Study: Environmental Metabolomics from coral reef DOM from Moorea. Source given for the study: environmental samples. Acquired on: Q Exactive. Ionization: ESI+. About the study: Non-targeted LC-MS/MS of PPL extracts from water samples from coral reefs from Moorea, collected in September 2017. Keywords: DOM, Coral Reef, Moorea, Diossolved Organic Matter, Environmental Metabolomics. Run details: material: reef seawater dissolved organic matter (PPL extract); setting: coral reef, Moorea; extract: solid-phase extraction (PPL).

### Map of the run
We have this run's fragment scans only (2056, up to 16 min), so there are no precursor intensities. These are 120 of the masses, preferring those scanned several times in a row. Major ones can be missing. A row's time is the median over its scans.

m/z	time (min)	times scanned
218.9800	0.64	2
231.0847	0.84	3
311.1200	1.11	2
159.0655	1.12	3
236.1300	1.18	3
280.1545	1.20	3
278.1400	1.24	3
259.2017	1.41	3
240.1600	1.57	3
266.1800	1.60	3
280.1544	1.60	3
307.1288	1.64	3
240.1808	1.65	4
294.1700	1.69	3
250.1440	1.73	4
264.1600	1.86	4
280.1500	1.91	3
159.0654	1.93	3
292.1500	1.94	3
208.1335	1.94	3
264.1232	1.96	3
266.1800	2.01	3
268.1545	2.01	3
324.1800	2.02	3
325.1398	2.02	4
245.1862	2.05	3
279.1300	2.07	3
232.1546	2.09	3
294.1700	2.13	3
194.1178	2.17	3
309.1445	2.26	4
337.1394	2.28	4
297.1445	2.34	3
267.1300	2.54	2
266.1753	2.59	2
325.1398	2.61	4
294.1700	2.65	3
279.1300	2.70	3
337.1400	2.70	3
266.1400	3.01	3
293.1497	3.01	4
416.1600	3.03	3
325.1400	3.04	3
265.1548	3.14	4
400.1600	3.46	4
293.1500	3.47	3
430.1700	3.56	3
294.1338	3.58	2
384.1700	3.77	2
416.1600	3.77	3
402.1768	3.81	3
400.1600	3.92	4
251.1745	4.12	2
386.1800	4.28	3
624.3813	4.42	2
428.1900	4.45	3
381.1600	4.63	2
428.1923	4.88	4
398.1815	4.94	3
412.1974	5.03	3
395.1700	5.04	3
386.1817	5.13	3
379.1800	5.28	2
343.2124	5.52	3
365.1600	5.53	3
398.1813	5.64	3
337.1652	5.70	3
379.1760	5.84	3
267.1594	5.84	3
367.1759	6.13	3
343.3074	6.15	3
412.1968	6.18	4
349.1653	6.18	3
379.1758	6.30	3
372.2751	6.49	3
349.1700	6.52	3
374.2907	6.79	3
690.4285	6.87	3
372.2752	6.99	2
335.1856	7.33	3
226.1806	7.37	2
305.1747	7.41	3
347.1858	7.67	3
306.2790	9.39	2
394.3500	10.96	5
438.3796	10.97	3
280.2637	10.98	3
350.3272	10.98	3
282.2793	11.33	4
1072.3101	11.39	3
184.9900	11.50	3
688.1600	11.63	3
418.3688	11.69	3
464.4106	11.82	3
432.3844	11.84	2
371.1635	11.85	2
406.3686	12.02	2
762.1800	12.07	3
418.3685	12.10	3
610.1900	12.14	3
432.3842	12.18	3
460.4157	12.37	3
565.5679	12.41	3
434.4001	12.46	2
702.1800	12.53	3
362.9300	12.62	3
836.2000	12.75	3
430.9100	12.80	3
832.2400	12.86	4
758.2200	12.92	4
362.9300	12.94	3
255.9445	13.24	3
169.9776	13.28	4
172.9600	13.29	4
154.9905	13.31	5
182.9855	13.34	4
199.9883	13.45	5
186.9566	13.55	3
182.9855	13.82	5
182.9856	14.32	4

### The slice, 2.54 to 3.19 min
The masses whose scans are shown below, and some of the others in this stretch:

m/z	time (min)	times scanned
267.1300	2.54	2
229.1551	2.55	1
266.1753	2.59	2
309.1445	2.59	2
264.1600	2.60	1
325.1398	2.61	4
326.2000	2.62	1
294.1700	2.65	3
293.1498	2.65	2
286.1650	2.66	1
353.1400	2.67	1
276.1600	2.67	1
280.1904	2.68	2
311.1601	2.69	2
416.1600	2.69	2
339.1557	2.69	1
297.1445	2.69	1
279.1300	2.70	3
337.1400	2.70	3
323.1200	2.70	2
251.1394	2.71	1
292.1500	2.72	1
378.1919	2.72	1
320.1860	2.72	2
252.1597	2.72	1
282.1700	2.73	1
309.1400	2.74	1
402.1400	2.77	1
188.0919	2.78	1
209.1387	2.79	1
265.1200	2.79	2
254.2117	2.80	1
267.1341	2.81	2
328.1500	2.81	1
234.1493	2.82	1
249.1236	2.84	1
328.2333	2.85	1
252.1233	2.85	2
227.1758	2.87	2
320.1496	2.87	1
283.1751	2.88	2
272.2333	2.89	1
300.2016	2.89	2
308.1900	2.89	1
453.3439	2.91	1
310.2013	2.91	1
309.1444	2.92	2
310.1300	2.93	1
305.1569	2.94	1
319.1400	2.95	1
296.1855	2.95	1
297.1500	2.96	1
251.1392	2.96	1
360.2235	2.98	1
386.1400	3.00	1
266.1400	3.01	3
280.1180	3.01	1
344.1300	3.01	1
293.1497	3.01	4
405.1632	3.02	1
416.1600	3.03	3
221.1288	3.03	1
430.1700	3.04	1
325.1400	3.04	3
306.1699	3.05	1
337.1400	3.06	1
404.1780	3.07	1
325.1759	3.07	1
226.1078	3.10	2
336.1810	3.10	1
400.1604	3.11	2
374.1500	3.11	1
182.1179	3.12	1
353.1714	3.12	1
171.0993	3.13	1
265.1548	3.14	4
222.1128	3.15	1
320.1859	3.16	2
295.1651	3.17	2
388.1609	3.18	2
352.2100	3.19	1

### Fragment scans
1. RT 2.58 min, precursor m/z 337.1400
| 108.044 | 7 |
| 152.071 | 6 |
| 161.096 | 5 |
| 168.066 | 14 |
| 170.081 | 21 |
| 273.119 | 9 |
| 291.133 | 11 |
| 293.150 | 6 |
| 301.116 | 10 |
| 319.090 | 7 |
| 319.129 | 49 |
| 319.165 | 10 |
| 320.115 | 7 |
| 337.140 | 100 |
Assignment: C16H21N2O6+; most likely C16H20N2O6 as [M+H]+. No structure assigned.
Peak formulas, by exact mass:
  m/z 337.140 precursor
  m/z 319.129 C16H19N2O5+ (H2O lost)
  m/z 293.150 C15H21N2O4+ (CO2 lost)
  m/z 170.081 C8H12NO3+
  m/z 168.066 C8H10NO3+
  m/z 161.096 C11H13O+
  m/z 152.071 C8H10NO2+
  m/z 108.044 C6H6NO+

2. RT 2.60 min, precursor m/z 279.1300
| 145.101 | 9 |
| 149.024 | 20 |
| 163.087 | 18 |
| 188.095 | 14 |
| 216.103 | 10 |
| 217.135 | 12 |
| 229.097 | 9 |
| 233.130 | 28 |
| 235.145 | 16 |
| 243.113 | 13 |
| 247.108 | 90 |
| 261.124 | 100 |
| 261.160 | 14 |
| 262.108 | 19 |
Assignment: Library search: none. No confident formula.

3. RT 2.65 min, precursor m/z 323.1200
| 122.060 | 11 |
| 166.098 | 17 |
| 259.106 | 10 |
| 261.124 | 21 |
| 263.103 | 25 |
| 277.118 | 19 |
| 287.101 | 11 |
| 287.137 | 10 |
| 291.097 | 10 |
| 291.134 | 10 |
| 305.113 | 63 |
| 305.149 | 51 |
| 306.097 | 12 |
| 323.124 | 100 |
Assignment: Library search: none. No confident formula. Low-mass fragments fit 122.060 C7H8NO+.

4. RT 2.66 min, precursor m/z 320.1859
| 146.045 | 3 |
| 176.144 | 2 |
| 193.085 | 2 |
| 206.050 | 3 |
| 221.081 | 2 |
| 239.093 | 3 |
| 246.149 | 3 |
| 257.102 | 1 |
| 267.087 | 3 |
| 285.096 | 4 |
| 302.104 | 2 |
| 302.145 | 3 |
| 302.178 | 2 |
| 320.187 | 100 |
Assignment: Composition C18H26NO4+; not identified further. This scan alone may not settle the call.

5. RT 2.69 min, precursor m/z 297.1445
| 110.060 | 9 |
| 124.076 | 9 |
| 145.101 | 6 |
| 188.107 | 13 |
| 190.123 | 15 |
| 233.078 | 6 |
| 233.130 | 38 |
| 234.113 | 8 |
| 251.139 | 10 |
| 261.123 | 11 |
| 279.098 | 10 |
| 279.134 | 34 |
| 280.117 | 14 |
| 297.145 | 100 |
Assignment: Composition C14H21N2O5+; not identified further.
Peak formulas, by exact mass:
  m/z 297.145 precursor
  m/z 279.134 C14H19N2O4+ (H2O lost)
  m/z 261.123 C14H17N2O3+ (2 H2O lost)
  m/z 251.139 C13H19N2O3+ (CH2O2 lost)
  m/z 234.113 C13H16NO3+ (CH5NO2 lost)
  m/z 233.130 C13H17N2O2+ (CH2O2 + H2O lost)
  m/z 190.123 C12H16NO+
  m/z 188.107 C12H14NO+
  m/z 145.101 C11H13+
  m/z 124.076 C7H10NO+
  m/z 110.060 C6H8NO+

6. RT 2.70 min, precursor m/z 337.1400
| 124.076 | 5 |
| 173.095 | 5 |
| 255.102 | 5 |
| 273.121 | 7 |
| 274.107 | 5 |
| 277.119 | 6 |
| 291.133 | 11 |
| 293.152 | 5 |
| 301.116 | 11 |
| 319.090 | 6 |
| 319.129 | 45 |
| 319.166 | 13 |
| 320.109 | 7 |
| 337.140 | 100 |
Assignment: Composition C16H21N2O6+; not identified further.
Peak formulas, by exact mass:
  m/z 337.140 precursor
  m/z 319.129 C16H19N2O5+ (H2O lost)
  m/z 277.119 C14H17N2O4+ (C2H4O2 lost)
  m/z 273.121 C12H19NO6+•
  m/z 124.076 C7H10NO+

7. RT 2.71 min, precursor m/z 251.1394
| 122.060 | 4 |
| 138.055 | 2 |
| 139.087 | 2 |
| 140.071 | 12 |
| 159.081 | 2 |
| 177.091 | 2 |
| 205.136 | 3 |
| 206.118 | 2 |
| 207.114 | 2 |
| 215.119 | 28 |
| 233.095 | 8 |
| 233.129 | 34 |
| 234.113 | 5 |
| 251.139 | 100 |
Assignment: Composition C13H19N2O3+; not identified further.
Peak formulas, by exact mass:
  m/z 251.139 precursor
  m/z 234.113 C13H16NO3+ (NH3 lost)
  m/z 233.129 C13H17N2O2+ (H2O lost)
  m/z 215.119 C13H15N2O+ (2 H2O lost)
  m/z 206.118 C12H16NO2+ (CH3NO lost)
  m/z 177.091 C11H13O2+ (C2H6N2O lost)
  m/z 159.081 C11H11O+ (C2H8N2O2 lost)
  m/z 140.071 C7H10NO2+
  m/z 139.087 C7H11N2O+
  m/z 138.055 C7H8NO2+
  m/z 122.060 C7H8NO+

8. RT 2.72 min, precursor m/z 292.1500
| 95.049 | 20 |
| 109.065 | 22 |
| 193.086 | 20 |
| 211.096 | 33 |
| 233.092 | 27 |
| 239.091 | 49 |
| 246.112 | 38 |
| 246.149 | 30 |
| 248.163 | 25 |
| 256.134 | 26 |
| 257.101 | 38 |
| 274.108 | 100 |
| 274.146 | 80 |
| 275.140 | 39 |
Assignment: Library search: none. No confident formula. Low-mass fragments fit 95.049 C6H7O+.

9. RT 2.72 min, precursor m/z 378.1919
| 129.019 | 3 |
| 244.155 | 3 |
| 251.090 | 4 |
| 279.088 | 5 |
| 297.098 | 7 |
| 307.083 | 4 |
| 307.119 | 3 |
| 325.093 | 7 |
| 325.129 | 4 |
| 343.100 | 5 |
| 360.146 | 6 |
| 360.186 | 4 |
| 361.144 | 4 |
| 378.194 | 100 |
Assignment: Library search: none. No confident formula. Low-mass fragments fit 129.019 C5H5O4+.

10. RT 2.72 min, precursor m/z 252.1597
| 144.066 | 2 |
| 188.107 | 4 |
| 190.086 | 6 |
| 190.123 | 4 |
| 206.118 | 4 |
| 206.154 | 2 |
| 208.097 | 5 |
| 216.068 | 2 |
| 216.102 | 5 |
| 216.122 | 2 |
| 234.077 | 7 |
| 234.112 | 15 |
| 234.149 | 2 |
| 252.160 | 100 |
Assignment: Best ion formula, uncertain: C14H22NO3+.

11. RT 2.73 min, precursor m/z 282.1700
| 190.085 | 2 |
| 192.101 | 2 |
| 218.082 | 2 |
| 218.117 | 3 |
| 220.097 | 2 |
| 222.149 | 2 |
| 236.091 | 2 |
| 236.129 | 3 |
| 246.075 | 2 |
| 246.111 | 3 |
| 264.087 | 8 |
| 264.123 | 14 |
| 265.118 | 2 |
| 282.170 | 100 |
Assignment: C15H24NO4+; most likely C15H23NO4 as [M+H]+. No structure assigned.

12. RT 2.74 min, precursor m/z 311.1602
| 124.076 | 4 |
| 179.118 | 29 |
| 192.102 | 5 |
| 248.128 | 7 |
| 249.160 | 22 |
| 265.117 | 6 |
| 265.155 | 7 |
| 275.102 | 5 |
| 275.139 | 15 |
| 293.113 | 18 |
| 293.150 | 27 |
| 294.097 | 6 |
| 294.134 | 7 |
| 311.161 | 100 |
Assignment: Best ion formula, uncertain: C15H23N2O5+.
Peak formulas, by exact mass:
  m/z 311.161 precursor
  m/z 294.134 C15H20NO5+ (NH3 lost)
  m/z 293.150 C15H21N2O4+ (H2O lost)
  m/z 275.139 C15H19N2O3+ (2 H2O lost)
  m/z 265.155 C14H21N2O3+ (CH2O2 lost)
  m/z 249.160 C14H21N2O2+ (CH2O3 lost)
  m/z 248.128 C14H18NO3+ (CH5NO2 lost)
  m/z 192.102 C11H14NO2+
  m/z 179.118 C10H15N2O+
  m/z 124.076 C7H10NO+

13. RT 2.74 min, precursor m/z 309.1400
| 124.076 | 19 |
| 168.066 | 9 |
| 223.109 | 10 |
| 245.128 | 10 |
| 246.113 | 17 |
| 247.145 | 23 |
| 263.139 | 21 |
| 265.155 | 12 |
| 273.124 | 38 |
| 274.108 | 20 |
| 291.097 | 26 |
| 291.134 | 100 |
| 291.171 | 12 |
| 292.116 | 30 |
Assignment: Reads as metal adduct ion.

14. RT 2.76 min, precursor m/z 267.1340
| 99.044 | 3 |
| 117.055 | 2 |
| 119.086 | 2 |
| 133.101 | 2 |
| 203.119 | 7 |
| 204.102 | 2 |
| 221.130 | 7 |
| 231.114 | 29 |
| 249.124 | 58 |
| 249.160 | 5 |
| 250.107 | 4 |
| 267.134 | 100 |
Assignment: C13H19N2O4+; most likely C13H18N2O4 as [M+H]+. No structure assigned.
Peak formulas, by exact mass:
  m/z 267.134 precursor
  m/z 250.107 C13H16NO4+ (NH3 lost)
  m/z 249.124 C13H17N2O3+ (H2O lost)
  m/z 231.114 C13H15N2O2+ (2 H2O lost)
  m/z 99.044 C5H7O2+

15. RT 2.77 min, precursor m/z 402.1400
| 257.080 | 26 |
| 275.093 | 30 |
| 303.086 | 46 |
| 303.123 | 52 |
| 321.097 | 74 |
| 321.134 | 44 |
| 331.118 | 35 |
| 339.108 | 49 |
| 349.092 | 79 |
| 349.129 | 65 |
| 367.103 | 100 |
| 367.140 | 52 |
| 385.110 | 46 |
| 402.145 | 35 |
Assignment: C17H24NO10+; most likely C17H20O10 as [M+NH4]+. No structure assigned.
Peak formulas, by exact mass:
  m/z 402.145 precursor
  m/z 367.103 C17H19O9+ (H2O + NH3 lost)
  m/z 349.092 C17H17O8+ (2 H2O + NH3 lost)
  m/z 339.108 C16H19O8+ (CH5NO2 lost)
  m/z 321.097 C16H17O7+
  m/z 303.086 C16H15O6+
  m/z 275.093 C15H15O5+
  m/z 257.080 C15H13O4+

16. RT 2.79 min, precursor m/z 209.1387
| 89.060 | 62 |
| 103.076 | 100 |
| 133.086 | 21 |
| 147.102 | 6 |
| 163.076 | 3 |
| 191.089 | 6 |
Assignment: Composition C9H21O5+; not identified further.
Peak formulas, by exact mass:
  m/z 147.102 C7H15O3+ (C2H6O2 lost)
  m/z 133.086 C6H13O3+ (C3H8O2 lost)
  m/z 103.076 C5H11O2+
  m/z 89.060 C4H9O2+

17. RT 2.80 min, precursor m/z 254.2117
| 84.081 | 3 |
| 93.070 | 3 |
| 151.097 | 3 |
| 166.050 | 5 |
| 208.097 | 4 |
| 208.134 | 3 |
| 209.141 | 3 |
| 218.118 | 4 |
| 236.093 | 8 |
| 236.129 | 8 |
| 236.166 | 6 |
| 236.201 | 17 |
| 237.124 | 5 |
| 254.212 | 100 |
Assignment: Best ion formula, uncertain: C15H28NO2+.

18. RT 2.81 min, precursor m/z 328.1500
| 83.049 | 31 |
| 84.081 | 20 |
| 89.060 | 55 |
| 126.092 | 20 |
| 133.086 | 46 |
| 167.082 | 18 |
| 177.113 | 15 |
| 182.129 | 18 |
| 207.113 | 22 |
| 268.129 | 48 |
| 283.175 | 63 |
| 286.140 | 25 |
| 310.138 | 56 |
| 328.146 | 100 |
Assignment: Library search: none. No confident formula. Precursor loses C2H2O to 286.140, C2H4O2 to 268.129. Low-mass fragments fit 167.082 C8H11N2O2+, 133.086 C6H13O3+, 126.092 C7H12NO+, 89.060 C4H9O2+, 84.081 C5H10N+, 83.049 C5H7O+. Often a marker: 133.086 (polyethylene glycol unit), 89.060 (polyethylene glycol unit), 84.081 (lysine or pipecolate immonium); isomers are possible.

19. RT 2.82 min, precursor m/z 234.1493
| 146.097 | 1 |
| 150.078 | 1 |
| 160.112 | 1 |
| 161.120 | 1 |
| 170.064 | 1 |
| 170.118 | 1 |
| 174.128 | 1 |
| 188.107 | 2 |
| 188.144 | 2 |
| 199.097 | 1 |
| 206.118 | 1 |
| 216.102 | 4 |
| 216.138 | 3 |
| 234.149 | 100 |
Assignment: Composition C14H20NO2+; not identified further.
Peak formulas, by exact mass:
  m/z 234.149 precursor
  m/z 216.138 C14H18NO+ (H2O lost)
  m/z 206.118 C12H16NO2+ (C2H4 lost)
  m/z 188.144 C13H18N+ (CH2O2 lost)
  m/z 188.107 C12H14NO+ (C2H6O lost)
  m/z 174.128 C12H16N+ (C2H4O2 lost)
  m/z 170.118 C9H16NO2+ (C5H4 lost)
  m/z 161.120 C11H15N+•
  m/z 160.112 C11H14N+ (C3H6O2 lost)
  m/z 146.097 C10H12N+ (C4H8O2 lost)

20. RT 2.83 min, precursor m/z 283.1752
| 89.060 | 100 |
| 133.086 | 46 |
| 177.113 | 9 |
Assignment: [M+H]+, C12H26O7, OCCOCCOCCOCCOCCOCCO, Hexaethylene glycol [level 2].
Peak formulas, by exact mass:
  m/z 177.113 C8H17O4+ (*CCOCCOCCOCCO)
  m/z 133.086 C6H13O3+ (*CCOCCOCCO)
  m/z 89.060 C4H9O2+ (*CCOCCO)

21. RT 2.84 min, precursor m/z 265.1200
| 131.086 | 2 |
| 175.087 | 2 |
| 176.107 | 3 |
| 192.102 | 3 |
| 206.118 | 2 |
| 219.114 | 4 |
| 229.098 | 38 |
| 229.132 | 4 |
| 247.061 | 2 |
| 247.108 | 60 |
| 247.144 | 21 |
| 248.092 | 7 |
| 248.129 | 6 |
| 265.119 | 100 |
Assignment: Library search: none. No confident formula. Precursor loses H2O to 247.108, 2 H2O to 229.098.

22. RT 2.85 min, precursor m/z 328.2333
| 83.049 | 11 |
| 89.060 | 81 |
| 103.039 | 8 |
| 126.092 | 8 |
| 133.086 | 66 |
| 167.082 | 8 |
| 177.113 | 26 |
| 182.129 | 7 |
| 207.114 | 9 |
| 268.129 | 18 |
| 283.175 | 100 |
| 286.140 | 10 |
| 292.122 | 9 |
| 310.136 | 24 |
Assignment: Best ion formula, uncertain: C14H34NO7+.
Peak formulas, by exact mass:
  m/z 283.175 C12H27O7+ (C2H7N lost)
  m/z 177.113 C8H17O4+
  m/z 133.086 C6H13O3+
  m/z 103.039 C4H7O3+
  m/z 89.060 C4H9O2+
  m/z 83.049 C5H7O+
Candidates for C14H30O7 [M+NH4]+, with the chance of each:
  CCOCCOCCOCCOCCOCCOCCO (16%)
  CCC(O)COCCOCCOCCOCCOCCO (4%)
  none of these (80%)

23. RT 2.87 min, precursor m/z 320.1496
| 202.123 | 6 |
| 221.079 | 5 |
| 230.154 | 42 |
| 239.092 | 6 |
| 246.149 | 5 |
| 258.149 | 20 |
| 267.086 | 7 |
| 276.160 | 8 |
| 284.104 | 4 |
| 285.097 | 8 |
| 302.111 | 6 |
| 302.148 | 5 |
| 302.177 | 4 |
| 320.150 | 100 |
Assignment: C17H22NO5+; most likely C17H21NO5 as [M+H]+. No structure assigned.
Peak formulas, by exact mass:
  m/z 320.150 precursor
  m/z 284.104 C17H16O4+•
  m/z 276.160 C16H22NO3+ (CO2 lost)
  m/z 258.149 C16H20NO2+ (CH2O3 lost)
  m/z 246.149 C15H20NO2+ (C2H2O3 lost)
  m/z 239.092 C12H15O5+ (C5H7N lost)
  m/z 230.154 C15H20NO+ (C2H2O4 lost)
  m/z 202.123 C13H16NO+

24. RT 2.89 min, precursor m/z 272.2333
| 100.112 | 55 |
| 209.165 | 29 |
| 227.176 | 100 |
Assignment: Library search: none. Formula candidates: C14H30N3O2+, score 0.71. If right, neutral C14H29N3O2, [M+H]+. Under C14H30N3O2+: fragments: 227.176 C12H23N2O2+, 209.165 C12H21N2O+, 100.112 C6H14N+. Precursor loses C2H7N to 227.176.

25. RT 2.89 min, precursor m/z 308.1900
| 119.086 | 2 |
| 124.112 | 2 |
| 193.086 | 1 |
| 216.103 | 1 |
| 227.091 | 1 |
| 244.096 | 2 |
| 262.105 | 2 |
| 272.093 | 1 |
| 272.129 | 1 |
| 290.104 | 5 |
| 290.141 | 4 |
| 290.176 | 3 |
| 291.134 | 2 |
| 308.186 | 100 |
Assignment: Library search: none. No confident formula. Low-mass fragments fit 124.112 C8H14N+, 119.086 C9H11+.

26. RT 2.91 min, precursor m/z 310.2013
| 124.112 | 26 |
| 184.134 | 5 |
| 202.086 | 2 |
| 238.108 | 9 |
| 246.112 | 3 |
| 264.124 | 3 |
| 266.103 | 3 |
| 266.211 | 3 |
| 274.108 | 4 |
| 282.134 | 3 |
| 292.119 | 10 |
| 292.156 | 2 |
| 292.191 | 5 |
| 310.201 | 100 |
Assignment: Best ion formula, uncertain: C17H28NO4+. This scan alone may not settle the call.
Peak formulas, by exact mass:
  m/z 310.201 precursor
  m/z 292.191 C17H26NO3+ (H2O lost)
  m/z 266.211 C16H28NO2+ (CO2 lost)
  m/z 238.108 C12H16NO4+ (C5H12 lost)
  m/z 184.134 C10H18NO2+
  m/z 124.112 C8H14N+

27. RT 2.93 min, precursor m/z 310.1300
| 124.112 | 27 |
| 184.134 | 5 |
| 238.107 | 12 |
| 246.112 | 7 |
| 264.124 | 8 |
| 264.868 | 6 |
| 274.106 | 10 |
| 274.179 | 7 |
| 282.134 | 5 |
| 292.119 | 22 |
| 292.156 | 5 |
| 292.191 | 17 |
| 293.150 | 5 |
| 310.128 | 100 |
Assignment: Best ion formula, uncertain: C15H20NO6+.
Peak formulas, by exact mass:
  m/z 310.128 precursor
  m/z 292.119 C15H18NO5+ (H2O lost)
  m/z 282.134 C14H20NO5+ (CO lost)
  m/z 264.124 C14H18NO4+ (CH2O2 lost)
  m/z 238.107 C12H16NO4+ (C3H4O2 lost)
  m/z 124.112 C8H14N+

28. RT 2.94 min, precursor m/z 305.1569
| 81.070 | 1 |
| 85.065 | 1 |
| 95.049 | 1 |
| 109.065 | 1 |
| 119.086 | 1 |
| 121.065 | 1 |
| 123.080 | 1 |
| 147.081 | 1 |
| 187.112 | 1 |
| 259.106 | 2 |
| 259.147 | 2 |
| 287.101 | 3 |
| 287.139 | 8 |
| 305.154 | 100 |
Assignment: Comes out with scan 20, and together they fit one molecule, C12H26O7, as [M+H]+ there and [M+Na]+ here. From this scan alone: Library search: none. No confident formula. Low-mass fragments fit 123.080 C8H11O+, 121.065 C8H9O+, 119.086 C9H11+, 109.065 C7H9O+, 95.049 C6H7O+, 85.065 C5H9O+, 81.070 C6H9+.

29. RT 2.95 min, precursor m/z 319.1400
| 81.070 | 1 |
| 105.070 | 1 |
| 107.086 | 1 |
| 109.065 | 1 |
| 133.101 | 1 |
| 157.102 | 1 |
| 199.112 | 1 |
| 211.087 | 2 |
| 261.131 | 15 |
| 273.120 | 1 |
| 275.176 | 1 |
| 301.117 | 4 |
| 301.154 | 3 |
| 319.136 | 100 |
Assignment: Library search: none. No confident formula. Low-mass fragments fit 133.101 C10H13+, 109.065 C7H9O+, 107.086 C8H11+, 105.070 C8H9+, 81.070 C6H9+.

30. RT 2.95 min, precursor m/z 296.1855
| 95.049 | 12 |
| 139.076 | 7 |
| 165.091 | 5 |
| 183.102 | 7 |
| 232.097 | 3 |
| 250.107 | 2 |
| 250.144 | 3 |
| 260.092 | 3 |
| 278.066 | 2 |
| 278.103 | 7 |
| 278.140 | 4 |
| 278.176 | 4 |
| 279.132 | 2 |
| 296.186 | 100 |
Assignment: Best ion formula, uncertain: C16H26NO4+.
Peak formulas, by exact mass:
  m/z 296.186 precursor
  m/z 278.176 C16H24NO3+ (H2O lost)
  m/z 250.144 C14H20NO3+ (C2H6O lost)
  m/z 183.102 C10H15O3+
  m/z 165.091 C10H13O2+
  m/z 139.076 C8H11O2+
  m/z 95.049 C6H7O+

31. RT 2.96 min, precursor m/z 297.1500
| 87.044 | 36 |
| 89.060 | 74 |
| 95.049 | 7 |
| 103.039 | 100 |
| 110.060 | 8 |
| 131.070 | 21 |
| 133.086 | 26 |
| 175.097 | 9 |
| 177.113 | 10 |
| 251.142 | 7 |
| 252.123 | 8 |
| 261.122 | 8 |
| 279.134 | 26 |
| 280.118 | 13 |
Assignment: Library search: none. Formula candidates: C16H22FO4+, score 0.88. If right, neutral C16H21FO4, [M+H]+. Under C16H22FO4+: fragment formulas: 175.097 C8H15O4+, 131.070 C6H11O3+, 103.039 C4H7O3+, 95.049 C6H7O+, 87.044 C4H7O2+.

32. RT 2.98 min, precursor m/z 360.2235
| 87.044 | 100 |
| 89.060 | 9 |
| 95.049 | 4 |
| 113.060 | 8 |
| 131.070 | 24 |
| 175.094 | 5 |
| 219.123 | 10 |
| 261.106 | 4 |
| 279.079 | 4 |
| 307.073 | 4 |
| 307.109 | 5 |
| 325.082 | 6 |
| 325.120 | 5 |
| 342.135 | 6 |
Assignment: Composition C14H34NO9+; not identified further. This ion alone may not settle the call.
Peak formulas, by exact mass:
  m/z 131.070 C6H11O3+
  m/z 113.060 C6H9O2+
  m/z 95.049 C6H7O+
  m/z 89.060 C4H9O2+
  m/z 87.044 C4H7O2+

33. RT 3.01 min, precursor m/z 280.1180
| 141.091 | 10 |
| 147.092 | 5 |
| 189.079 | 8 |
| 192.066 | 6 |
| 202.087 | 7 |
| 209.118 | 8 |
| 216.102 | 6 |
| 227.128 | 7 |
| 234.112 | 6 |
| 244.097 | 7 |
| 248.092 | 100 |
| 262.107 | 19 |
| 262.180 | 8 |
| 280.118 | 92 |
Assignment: Composition C14H18NO5+; not identified further.
Peak formulas, by exact mass:
  m/z 280.118 precursor
  m/z 262.107 C14H16NO4+ (H2O lost)
  m/z 248.092 C13H14NO4+ (CH4O lost)
  m/z 244.097 C14H14NO3+ (2 H2O lost)
  m/z 234.112 C13H16NO3+ (CH2O2 lost)
  m/z 216.102 C13H14NO2+ (CH2O2 + H2O lost)
  m/z 209.118 C12H17O3+ (C2HNO2 lost)
  m/z 202.087 C12H12NO2+ (C2H6O3 lost)
  m/z 192.066 C10H10NO3+ (C4H8O2 lost)
  m/z 141.091 C8H13O2+

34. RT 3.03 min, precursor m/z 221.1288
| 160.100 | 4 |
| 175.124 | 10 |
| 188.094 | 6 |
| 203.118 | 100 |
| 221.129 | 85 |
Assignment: C12H17N2O2+; most likely C12H16N2O2 as [M+H]+. No structure assigned.
Peak formulas, by exact mass:
  m/z 221.129 precursor
  m/z 203.118 C12H15N2O+ (H2O lost)
  m/z 175.124 C11H15N2+ (CH2O2 lost)

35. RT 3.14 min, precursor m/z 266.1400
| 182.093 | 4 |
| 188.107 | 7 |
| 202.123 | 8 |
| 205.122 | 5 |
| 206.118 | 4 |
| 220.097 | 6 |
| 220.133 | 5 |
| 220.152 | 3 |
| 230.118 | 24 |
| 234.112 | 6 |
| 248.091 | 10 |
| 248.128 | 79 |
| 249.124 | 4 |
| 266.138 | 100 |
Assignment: Composition C14H20NO4+; not identified further.
Peak formulas, by exact mass:
  m/z 266.138 precursor
  m/z 248.128 C14H18NO3+ (H2O lost)
  m/z 234.112 C13H16NO3+ (CH4O lost)
  m/z 230.118 C14H16NO2+ (2 H2O lost)
  m/z 220.133 C13H18NO2+ (CH2O2 lost)
  m/z 220.097 C12H14NO3+ (C2H6O lost)
  m/z 206.118 C12H16NO2+ (C2H4O2 lost)
  m/z 205.122 C13H17O2+ (CH3NO2 lost)
  m/z 202.123 C13H16NO+ (CH2O2 + H2O lost)
  m/z 188.107 C12H14NO+ (C2H6O3 lost)

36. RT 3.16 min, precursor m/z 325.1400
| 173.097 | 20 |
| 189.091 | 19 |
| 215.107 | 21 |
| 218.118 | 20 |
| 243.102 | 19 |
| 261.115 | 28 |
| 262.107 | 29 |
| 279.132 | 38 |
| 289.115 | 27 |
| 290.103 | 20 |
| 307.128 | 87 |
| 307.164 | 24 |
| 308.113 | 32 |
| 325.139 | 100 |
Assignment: Composition C15H21N2O6+; not identified further. This scan alone may not settle the call.
Peak formulas, by exact mass:
  m/z 325.139 precursor
  m/z 308.113 C15H18NO6+ (NH3 lost)
  m/z 290.103 C15H16NO5+ (H2O + NH3 lost)
  m/z 262.107 C14H16NO4+ (CH5NO2 lost)
  m/z 218.118 C13H16NO2+
  m/z 215.107 C14H15O2+
  m/z 189.091 C12H13O2+
  m/z 173.097 C12H13O+

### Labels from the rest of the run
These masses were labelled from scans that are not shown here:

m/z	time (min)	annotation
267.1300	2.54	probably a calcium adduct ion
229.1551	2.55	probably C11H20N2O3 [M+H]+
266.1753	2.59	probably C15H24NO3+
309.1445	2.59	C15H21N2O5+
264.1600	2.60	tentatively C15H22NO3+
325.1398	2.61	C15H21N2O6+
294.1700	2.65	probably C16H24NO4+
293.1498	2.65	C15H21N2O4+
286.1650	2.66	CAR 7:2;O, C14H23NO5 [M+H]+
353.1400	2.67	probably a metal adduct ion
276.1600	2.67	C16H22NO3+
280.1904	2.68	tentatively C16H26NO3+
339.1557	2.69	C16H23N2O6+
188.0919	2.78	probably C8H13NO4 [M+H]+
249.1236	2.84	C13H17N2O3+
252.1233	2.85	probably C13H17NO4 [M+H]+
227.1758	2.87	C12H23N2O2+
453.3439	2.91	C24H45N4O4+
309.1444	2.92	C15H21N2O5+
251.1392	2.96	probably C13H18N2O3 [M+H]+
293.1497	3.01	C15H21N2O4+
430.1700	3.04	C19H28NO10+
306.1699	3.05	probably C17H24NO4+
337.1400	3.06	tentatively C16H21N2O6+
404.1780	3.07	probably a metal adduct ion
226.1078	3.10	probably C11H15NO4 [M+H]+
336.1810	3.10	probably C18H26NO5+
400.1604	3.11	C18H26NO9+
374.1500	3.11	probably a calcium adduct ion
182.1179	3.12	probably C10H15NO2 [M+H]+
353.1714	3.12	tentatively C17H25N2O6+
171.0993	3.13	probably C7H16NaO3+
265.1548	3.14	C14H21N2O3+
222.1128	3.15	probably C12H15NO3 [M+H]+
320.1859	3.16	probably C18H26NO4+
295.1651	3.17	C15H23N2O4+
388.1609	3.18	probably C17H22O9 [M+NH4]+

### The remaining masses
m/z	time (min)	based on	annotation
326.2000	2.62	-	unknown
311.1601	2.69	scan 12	tentatively C15H23N2O5+
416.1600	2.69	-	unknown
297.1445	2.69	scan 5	C14H21N2O5+
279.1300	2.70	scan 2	unknown
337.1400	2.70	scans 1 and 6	probably C16H20N2O6 [M+H]+
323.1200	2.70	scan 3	unknown
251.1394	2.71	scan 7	C13H19N2O3+
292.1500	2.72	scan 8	unknown
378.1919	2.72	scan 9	unknown
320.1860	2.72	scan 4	probably C18H26NO4+
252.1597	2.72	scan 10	tentatively C14H22NO3+
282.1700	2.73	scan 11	probably C15H23NO4 [M+H]+
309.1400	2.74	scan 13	probably a metal adduct ion
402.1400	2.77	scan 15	probably C17H20O10 [M+NH4]+
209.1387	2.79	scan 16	C9H21O5+
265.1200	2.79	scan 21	unknown
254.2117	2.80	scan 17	tentatively C15H28NO2+
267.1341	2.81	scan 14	probably C13H18N2O4 [M+H]+
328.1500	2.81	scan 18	unknown
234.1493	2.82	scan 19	C14H20NO2+
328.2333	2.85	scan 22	tentatively C14H34NO7+, in a PEG-type series, so probably a contaminant
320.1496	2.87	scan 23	probably C17H21NO5 [M+H]+
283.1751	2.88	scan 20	putatively Hexaethylene glycol, C12H26O7 [M+H]+, usually a lab contaminant
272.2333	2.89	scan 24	unknown
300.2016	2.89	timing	probably [M+NH4]+ of the molecule that gives 283.1751 (putatively Hexaethylene glycol), usually a lab contaminant
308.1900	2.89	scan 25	unknown
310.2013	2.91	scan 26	tentatively C17H28NO4+
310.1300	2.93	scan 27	tentatively C15H20NO6+
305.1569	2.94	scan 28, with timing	probably [M+Na]+ of the molecule that gives 283.1751 (putatively Hexaethylene glycol), usually a lab contaminant
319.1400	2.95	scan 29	unknown
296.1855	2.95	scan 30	tentatively C16H26NO4+
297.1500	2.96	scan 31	unknown
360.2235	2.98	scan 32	probably C14H34NO9+, in a PEG-type series, so probably a contaminant
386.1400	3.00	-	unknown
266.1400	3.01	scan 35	C14H20NO4+
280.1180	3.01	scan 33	C14H18NO5+
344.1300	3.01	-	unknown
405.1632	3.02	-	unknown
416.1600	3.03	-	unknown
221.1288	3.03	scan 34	probably C12H16N2O2 [M+H]+
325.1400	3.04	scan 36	probably C15H21N2O6+
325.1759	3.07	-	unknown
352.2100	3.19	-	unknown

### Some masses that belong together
- At 2.88 min, 3 masses probably come from one molecule, putatively Hexaethylene glycol (C12H26O7), usually a lab contaminant: 283.1751 [M+H]+, 305.1569 [M+Na]+ and 300.2016 [M+NH4]+.